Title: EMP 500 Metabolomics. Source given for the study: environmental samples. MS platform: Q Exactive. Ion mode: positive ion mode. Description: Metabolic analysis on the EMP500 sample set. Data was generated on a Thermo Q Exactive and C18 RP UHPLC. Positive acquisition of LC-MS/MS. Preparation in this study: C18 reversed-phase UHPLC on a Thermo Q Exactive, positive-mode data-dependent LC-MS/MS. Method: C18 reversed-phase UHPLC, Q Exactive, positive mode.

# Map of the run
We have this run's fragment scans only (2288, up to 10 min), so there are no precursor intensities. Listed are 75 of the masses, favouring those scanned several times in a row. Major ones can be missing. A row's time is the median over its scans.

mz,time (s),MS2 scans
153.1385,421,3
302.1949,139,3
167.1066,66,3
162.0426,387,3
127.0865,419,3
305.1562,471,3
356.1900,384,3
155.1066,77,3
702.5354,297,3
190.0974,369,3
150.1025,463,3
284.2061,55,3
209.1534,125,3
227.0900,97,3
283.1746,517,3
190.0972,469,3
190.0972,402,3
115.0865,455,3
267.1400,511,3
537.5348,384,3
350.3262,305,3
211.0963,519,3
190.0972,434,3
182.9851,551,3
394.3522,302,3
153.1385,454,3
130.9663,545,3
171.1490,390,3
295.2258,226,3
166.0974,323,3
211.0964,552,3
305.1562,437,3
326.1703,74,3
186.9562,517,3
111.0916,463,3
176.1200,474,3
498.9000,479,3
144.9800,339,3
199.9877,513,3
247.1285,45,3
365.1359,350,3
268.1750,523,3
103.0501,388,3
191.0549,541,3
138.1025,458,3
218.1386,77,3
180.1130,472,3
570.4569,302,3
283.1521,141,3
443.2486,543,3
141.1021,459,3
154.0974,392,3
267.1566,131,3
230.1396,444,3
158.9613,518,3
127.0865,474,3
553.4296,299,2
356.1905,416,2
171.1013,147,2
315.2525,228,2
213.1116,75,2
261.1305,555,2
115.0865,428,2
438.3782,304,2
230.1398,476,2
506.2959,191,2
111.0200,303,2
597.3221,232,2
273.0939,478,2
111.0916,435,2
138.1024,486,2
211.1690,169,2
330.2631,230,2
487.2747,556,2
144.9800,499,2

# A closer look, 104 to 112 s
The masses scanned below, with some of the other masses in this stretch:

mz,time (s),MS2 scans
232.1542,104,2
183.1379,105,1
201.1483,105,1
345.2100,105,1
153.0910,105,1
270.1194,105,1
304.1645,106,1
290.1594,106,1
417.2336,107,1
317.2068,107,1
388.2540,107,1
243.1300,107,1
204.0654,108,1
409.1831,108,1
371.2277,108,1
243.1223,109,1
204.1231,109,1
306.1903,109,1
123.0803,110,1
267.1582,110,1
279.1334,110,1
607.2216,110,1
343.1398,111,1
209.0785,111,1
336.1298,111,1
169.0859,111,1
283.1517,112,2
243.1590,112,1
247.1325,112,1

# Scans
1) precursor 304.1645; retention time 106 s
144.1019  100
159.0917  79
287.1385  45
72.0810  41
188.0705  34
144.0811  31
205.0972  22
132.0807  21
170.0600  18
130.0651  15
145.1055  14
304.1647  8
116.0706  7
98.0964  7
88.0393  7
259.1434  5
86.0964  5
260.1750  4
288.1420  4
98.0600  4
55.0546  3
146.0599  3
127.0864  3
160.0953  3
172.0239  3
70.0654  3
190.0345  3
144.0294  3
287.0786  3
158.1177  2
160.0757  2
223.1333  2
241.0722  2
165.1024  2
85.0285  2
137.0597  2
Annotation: Likely Val-trp, CC(C)C(N)C(=O)NC(Cc1c[nH]c2ccccc12)C(=O)O or a close isomer (C16H21N3O3, [M+H]+). Estimated probability 0.71.
Annotated peaks: 304.1647 = precursor; 287.1385 = C16H19N2O3+ loss of NH3; 260.1750 = C15H22N3O+ loss of CO2; 259.1434 = C15H19N2O2+ loss of CH3NO; 205.0972 = C11H13N2O2+ loss of C5H9NO; 188.0705 = C11H10NO2+ loss of C5H12N2O; 170.0600 = C11H8NO+ loss of C5H14N2O2; 159.0917 = C10H11N2+ loss of C6H11NO3; 144.1019 = C7H14NO2+ loss of C9H8N2O; 144.0811 = C10H10N+ loss of C6H12N2O3; 132.0807 = C9H10N+ loss of C7H12N2O3; 130.0651 = C9H8N+ loss of C7H14N2O3; 116.0706 = C5H10NO2+ loss of C11H12N2O; 98.0964 = C6H12N+; 88.0393 = C3H6NO2+; 86.0964 = C5H12N+; 72.0810 = C4H10N+

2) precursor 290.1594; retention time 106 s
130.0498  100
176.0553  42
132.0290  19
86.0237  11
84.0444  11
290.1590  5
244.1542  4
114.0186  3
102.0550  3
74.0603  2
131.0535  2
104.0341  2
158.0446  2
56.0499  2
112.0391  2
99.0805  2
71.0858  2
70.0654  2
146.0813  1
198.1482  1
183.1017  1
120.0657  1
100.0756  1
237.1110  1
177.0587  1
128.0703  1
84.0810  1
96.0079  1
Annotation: Ion C13H24NO6+, likely [M+H]+ of C13H23NO6; structure open. Estimated probability 0.86.
Annotated peaks: 290.1590 = precursor; 244.1542 = C12H22NO4+ loss of CH2O2; 176.0553 = C6H10NO5+ loss of C7H14O; 132.0290 = C4H6NO4+ loss of C9H18O2; 130.0498 = C5H8NO3+ loss of C8H16O3; 86.0237 = C3H4NO2+; 84.0444 = C4H6NO+

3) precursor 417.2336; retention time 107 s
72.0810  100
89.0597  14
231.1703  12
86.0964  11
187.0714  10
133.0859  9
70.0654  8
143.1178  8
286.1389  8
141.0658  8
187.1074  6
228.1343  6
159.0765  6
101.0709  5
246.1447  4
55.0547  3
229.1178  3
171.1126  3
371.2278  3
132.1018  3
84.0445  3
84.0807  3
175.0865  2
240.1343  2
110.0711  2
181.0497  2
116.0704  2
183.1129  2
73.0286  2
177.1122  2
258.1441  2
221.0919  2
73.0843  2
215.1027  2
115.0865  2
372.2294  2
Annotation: Ion C18H33N4O7+, likely [M+H]+ of C18H32N4O7; structure open. Estimated probability 0.91.
Annotated peaks: 286.1389 = C12H20N3O5+ loss of C6H13NO2; 231.1703 = C11H23N2O3+ loss of C7H10N2O4; 228.1343 = C10H18N3O3+ loss of C8H15NO4; 187.1074 = C8H15N2O3+; 187.0714 = C7H11N2O4+; 159.0765 = C6H11N2O3+; 143.1178 = C7H15N2O+; 141.0658 = C6H9N2O2+; 133.0859 = C6H13O3+; 101.0709 = C4H9N2O+; 89.0597 = C4H9O2+; 86.0964 = C5H12N+; 72.0810 = C4H10N+; 70.0654 = C4H8N+

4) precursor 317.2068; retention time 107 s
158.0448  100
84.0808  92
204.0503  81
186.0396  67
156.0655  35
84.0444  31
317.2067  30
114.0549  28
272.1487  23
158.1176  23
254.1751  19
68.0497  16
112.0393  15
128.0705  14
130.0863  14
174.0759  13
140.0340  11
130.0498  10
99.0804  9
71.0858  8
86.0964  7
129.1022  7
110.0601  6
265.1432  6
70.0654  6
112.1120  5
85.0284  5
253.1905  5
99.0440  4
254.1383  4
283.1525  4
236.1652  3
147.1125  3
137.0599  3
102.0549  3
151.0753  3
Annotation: Precursor loses C2H7N to 272.1487. Small ions: 158.1176 C8H16NO2+, 158.0448 C6H8NO4+, 156.0655 C7H10NO3+, 130.0863 C6H12NO2+, 130.0498 C5H8NO3+, 129.1022 C6H13N2O+, 128.0705 C6H10NO2+, 114.0549 C5H8NO2+, 112.1120 C7H14N+, 112.0393 C5H6NO2+, 110.0601 C6H8NO+, 99.0804 C6H11O+, 86.0964 C5H12N+, 84.0808 C5H10N+, 84.0444 C4H6NO+, 71.0858 C5H11+, 70.0654 C4H8N+, 68.0497 C4H6N+.

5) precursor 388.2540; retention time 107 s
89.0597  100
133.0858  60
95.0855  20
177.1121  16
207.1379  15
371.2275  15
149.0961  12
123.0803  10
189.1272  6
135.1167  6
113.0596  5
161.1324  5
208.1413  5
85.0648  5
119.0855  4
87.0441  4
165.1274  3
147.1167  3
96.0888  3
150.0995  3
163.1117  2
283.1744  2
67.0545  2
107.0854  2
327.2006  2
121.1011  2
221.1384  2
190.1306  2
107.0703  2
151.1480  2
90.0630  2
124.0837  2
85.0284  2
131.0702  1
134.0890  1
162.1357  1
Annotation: Likely Octaethylene glycol, OCCOCCOCCOCCOCCOCCOCCOCCO or a close isomer (C16H34O9, [M+NH4]+). Estimated probability 0.90. Likely class: Organooxygen compounds.
Annotated peaks: 371.2275 = C16H35O9+ loss of NH3; 207.1379 = C13H19O2+; 189.1272 = C13H17O+; 177.1121 = C8H17O4+; 161.1324 = C12H17+; 149.0961 = C10H13O+; 135.1167 = C10H15+; 133.0858 = C6H13O3+; 123.0803 = C8H11O+; 119.0855 = C9H11+; 113.0596 = C6H9O2+; 95.0855 = C7H11+; 89.0597 = C4H9O2+; 85.0648 = C5H9O+
Candidates for C16H34O9 [M+NH4]+, with the chance of each: Octaethylene glycol, OCCOCCOCCOCCOCCOCCOCCOCCO (0.44); not listed (0.56)

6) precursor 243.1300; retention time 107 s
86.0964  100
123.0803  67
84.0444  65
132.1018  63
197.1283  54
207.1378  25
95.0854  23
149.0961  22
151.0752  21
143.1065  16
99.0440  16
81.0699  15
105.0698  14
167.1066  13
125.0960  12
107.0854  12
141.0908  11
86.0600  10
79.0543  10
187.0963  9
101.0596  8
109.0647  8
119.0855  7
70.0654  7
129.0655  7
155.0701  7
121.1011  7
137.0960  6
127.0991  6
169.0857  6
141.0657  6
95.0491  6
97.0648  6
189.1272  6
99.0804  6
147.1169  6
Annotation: Small ions: 143.1065 C8H15O2+, 132.1018 C6H14NO2+, 101.0596 C5H9O2+, 99.0804 C6H11O+, 86.0964 C5H12N+, 86.0600 C4H8NO+, 70.0654 C4H8N+.

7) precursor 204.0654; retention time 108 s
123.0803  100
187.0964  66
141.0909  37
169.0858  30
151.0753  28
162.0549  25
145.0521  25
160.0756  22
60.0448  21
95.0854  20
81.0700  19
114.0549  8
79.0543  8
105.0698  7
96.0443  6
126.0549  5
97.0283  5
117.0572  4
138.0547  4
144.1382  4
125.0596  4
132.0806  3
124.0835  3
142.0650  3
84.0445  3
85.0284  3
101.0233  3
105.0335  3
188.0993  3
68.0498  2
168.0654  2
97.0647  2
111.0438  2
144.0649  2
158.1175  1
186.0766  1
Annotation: The ion is C11H10NO3+. A better scan would help confirm this. Much of the strong signal is not assigned to this ion.

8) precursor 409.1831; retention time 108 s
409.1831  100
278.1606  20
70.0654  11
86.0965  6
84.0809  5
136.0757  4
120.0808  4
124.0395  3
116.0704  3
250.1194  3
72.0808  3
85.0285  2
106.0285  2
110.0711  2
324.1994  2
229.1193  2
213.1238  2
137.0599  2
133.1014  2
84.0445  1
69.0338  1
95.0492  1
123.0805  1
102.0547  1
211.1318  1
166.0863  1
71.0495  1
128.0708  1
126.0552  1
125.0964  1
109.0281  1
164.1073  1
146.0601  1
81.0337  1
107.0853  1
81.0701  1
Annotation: Formula candidates: C17H25N6O6+, score 0.09. Small ions: 137.0599 C8H9O2+, 136.0757 C8H10NO+, 133.1014 C10H13+, 124.0395 C6H6NO2+, 120.0808 C8H10N+, 116.0704 C5H10NO2+, 110.0711 C5H8N3+, 95.0492 C6H7O+, 86.0965 C5H12N+, 85.0285 C4H5O2+, 84.0809 C5H10N+, 84.0445 C4H6NO+, 72.0808 C4H10N+, 70.0654 C4H8N+, 69.0338 C4H5O+.

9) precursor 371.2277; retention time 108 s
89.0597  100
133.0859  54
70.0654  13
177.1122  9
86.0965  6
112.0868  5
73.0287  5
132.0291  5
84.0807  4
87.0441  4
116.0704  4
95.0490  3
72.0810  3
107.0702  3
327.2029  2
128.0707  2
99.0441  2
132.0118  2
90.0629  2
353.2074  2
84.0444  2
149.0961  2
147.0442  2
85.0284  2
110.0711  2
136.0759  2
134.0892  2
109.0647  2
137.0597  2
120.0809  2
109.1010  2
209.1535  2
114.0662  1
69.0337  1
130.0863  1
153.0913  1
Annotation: Formula candidates: C17H31N4O5+, score 0.18. Small ions: 133.0859 C6H13O3+, 112.0868 C5H10N3+, 89.0597 C4H9O2+, 86.0965 C5H12N+, 70.0654 C4H8N+.

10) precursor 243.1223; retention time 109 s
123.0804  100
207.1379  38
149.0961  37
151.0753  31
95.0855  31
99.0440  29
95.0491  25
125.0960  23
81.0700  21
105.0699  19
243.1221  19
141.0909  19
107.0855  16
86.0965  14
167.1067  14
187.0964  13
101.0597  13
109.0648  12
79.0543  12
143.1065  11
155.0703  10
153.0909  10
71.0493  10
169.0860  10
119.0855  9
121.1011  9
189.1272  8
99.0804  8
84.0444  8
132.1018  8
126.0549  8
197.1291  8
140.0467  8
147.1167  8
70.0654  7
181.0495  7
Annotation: Precursor loses C6H10O5 to 81.0700. Small ions: 155.0703 C8H11O3+, 149.0961 C10H13O+, 143.1065 C8H15O2+, 141.0909 C8H13O2+, 132.1018 C6H14NO2+, 125.0960 C8H13O+, 123.0804 C8H11O+, 121.1011 C9H13+, 119.0855 C9H11+, 109.0648 C7H9O+, 107.0855 C8H11+, 105.0699 C8H9+, 101.0597 C5H9O2+, 99.0804 C6H11O+, 99.0440 C5H7O2+, 95.0855 C7H11+, 95.0491 C6H7O+, 86.0965 C5H12N+, 84.0444 C4H6NO+, 81.0700 C6H9+, 79.0543 C6H7+, 71.0493 C4H7O+, 70.0654 C4H8N+.

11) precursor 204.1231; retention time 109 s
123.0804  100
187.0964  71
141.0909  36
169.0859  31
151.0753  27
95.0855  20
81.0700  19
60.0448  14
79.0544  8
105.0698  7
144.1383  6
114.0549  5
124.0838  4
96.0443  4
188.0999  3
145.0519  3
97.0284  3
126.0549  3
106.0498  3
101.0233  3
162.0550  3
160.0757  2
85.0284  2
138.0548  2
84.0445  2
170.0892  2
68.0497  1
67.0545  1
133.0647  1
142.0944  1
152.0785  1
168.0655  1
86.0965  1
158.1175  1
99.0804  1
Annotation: The ion is C9H18NO4+. Estimated probability 1.00.
Annotated peaks: 187.0964 = C9H15O4+ loss of NH3; 169.0859 = C9H13O3+ loss of H2O + NH3; 151.0753 = C9H11O2+ loss of 2 H2O + NH3; 141.0909 = C8H13O2+ loss of CH5NO2; 123.0804 = C8H11O+; 105.0698 = C8H9+; 95.0855 = C7H11+ loss of C2H7NO4; 81.0700 = C6H9+ loss of C3H9NO4; 79.0544 = C6H7+

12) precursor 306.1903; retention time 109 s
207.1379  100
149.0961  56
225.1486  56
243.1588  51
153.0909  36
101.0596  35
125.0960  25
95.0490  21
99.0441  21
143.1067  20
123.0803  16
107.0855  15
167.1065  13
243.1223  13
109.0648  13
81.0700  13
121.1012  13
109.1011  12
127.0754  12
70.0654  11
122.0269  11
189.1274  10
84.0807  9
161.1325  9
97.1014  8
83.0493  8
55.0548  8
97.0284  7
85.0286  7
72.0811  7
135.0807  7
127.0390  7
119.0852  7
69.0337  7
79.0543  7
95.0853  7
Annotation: Ion C14H28NO6+, likely [M+NH4]+ of C14H24O6; structure open. Estimated probability 0.86.
Annotated peaks: 243.1588 = C13H23O4+ loss of CH5NO2; 243.1223 = C12H19O5+; 225.1486 = C13H21O3+; 207.1379 = C13H19O2+; 189.1274 = C13H17O+; 167.1065 = C10H15O2+; 161.1325 = C12H17+; 153.0909 = C9H13O2+; 149.0961 = C10H13O+; 143.1067 = C8H15O2+ loss of C6H13NO4; 135.0807 = C9H11O+; 127.0754 = C7H11O2+ loss of C7H17NO4; 127.0390 = C6H7O3+; 125.0960 = C8H13O+ loss of C6H15NO5; 123.0803 = C8H11O+; 121.1012 = C9H13+; 119.0852 = C9H11+; 109.1011 = C8H13+ loss of C6H15NO6; 109.0648 = C7H9O+; 107.0855 = C8H11+; 101.0596 = C5H9O2+; 99.0441 = C5H7O2+; 97.1014 = C7H13+; 97.0284 = C5H5O2+; 95.0853 = C7H11+; 95.0490 = C6H7O+; 85.0286 = C4H5O2+; 83.0493 = C5H7O+; 81.0700 = C6H9+; 79.0543 = C6H7+; 69.0337 = C4H5O+; 55.0548 = C4H7+

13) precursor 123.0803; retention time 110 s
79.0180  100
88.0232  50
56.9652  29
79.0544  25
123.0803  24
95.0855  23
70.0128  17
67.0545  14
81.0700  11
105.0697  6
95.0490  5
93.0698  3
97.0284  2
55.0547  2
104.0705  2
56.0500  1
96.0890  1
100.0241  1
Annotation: Ion C8H11O+, likely [M+H]+ of C8H10O; structure open. Estimated probability 0.97.
Annotated peaks: 123.0803 = precursor; 105.0697 = C8H9+ loss of H2O; 95.0855 = C7H11+ loss of CO; 95.0490 = C6H7O+ loss of C2H4; 81.0700 = C6H9+ loss of C2H2O; 79.0544 = C6H7+ loss of C2H4O; 79.0180 = C5H3O+ loss of C3H8; 67.0545 = C5H7+ loss of C3H4O

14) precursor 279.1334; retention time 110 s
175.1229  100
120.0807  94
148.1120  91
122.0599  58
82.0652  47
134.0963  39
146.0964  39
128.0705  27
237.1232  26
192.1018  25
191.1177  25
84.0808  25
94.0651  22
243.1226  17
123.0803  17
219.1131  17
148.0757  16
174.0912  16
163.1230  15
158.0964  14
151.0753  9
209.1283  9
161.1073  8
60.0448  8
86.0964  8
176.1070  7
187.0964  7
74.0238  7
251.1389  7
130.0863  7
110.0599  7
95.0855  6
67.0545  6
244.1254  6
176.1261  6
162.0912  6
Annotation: Best ion formula, uncertain: C14H19N2O4+. Estimated probability 0.52.
Annotated peaks: 251.1389 = C13H19N2O3+ loss of CO; 237.1232 = C12H17N2O3+ loss of C2H2O; 219.1131 = C12H15N2O2+ loss of C2H4O2; 209.1283 = C11H17N2O2+ loss of C3H2O2; 192.1018 = C11H14NO2+ loss of C3H5NO2; 191.1177 = C11H15N2O+ loss of C3H4O3; 187.0964 = C9H15O4+ loss of C5H4N2; 176.1070 = C11H14NO+ loss of C3H5NO3; 175.1229 = C11H15N2+ loss of C3H4O4; 174.0912 = C11H12NO+ loss of C3H7NO3; 163.1230 = C10H15N2+ loss of C4H4O4; 162.0912 = C10H12NO+ loss of C4H7NO3; 161.1073 = C10H13N2+ loss of C4H6O4; 158.0964 = C11H12N+ loss of C3H7NO4; 151.0753 = C9H11O2+ loss of C5H8N2O2; 148.1120 = C10H14N+ loss of C4H5NO4; 148.0757 = C9H10NO+ loss of C5H9NO3; 146.0964 = C10H12N+ loss of C4H7NO4; 134.0963 = C9H12N+ loss of C5H7NO4; 130.0863 = C6H12NO2+ loss of C8H7NO2; 128.0705 = C6H10NO2+ loss of C8H9NO2; 123.0803 = C8H11O+ loss of C6H8N2O3; 122.0599 = C7H8NO+ loss of C7H11NO3; 120.0807 = C8H10N+ loss of C6H9NO4; 110.0599 = C6H8NO+ loss of C8H11NO3; 95.0855 = C7H11+ loss of C7H8N2O4; 94.0651 = C6H8N+ loss of C8H11NO4; 86.0964 = C5H12N+ loss of C9H7NO4; 84.0808 = C5H10N+ loss of C9H9NO4; 82.0652 = C5H8N+ loss of C9H11NO4; 74.0238 = C2H4NO2+; 67.0545 = C5H7+; 60.0448 = C2H6NO+

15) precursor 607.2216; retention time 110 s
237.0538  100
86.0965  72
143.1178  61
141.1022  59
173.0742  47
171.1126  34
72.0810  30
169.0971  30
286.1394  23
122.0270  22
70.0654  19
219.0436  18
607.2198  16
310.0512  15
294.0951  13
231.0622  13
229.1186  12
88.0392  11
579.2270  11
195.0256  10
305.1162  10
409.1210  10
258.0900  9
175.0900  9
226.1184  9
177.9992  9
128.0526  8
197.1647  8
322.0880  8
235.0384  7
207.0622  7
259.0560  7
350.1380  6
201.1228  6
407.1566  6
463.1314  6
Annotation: Best ion formula, uncertain: C23H39N6O9S2+. Estimated probability 0.58.
Annotated peaks: 607.2198 = precursor; 579.2270 = C22H39N6O8S2+ loss of CO; 463.1314 = C17H27N4O7S2+ loss of C6H12N2O2; 258.0900 = C10H16N3O3S+; 226.1184 = C10H16N3O3+; 201.1228 = C9H17N2O3+; 197.1647 = C11H21N2O+; 175.0900 = C7H15N2OS+; 173.0742 = C7H13N2OS+; 171.1126 = C8H15N2O2+; 169.0971 = C8H13N2O2+; 143.1178 = C7H15N2O+; 141.1022 = C7H13N2O+; 128.0526 = C6H10NS+; 122.0270 = C3H8NO2S+; 88.0392 = C3H6NO2+; 86.0965 = C5H12N+; 72.0810 = C4H10N+; 70.0654 = C4H8N+
Candidates for C23H38N6O9S2 [M+H]+, with the chance of each: CC(C)CC(NC(=O)CNC(=O)C1CCCN1C(=O)C(N)CS)C(=O)NC(CC(=O)O)C(=O)NC(CS)C(=O)O (in silico) (0.11); not listed (0.89)

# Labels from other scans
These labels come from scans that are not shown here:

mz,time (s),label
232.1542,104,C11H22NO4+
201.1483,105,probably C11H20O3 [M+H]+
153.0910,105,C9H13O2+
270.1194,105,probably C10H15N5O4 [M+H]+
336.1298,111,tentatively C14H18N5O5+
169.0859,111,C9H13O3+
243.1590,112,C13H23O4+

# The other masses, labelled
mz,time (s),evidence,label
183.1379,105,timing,probably [M+H-H2O]+ of the molecule that gives 201.1483 (C11H20O3)
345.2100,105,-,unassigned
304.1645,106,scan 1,"likely Val-trp or an isomer, C16H21N3O3 [M+H]+"
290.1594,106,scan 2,probably C13H23NO6 [M+H]+
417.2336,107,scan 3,probably C18H32N4O7 [M+H]+
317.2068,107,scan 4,unassigned
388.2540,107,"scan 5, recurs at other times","likely Octaethylene glycol or an isomer, C16H34O9 [M+NH4]+, usually a lab contaminant (perhaps background, or a peak's tail)"
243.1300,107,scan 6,unassigned
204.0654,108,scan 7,probably C11H10NO3+ (the spectrum may be mixed)
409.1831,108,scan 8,unassigned
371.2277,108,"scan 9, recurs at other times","unassigned (perhaps background, or a peak's tail)"
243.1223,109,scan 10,unassigned
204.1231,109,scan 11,C9H18NO4+
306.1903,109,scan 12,probably C14H24O6 [M+NH4]+
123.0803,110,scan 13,probably C8H10O [M+H]+
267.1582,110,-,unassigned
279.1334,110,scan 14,tentatively C14H19N2O4+
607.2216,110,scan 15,tentatively C23H39N6O9S2+
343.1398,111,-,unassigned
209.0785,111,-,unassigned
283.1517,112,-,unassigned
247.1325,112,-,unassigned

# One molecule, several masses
- At 105 s, 2 masses probably come from one molecule, C11H20O3: 201.1483 [M+H]+ and 183.1379 [M+H-H2O]+.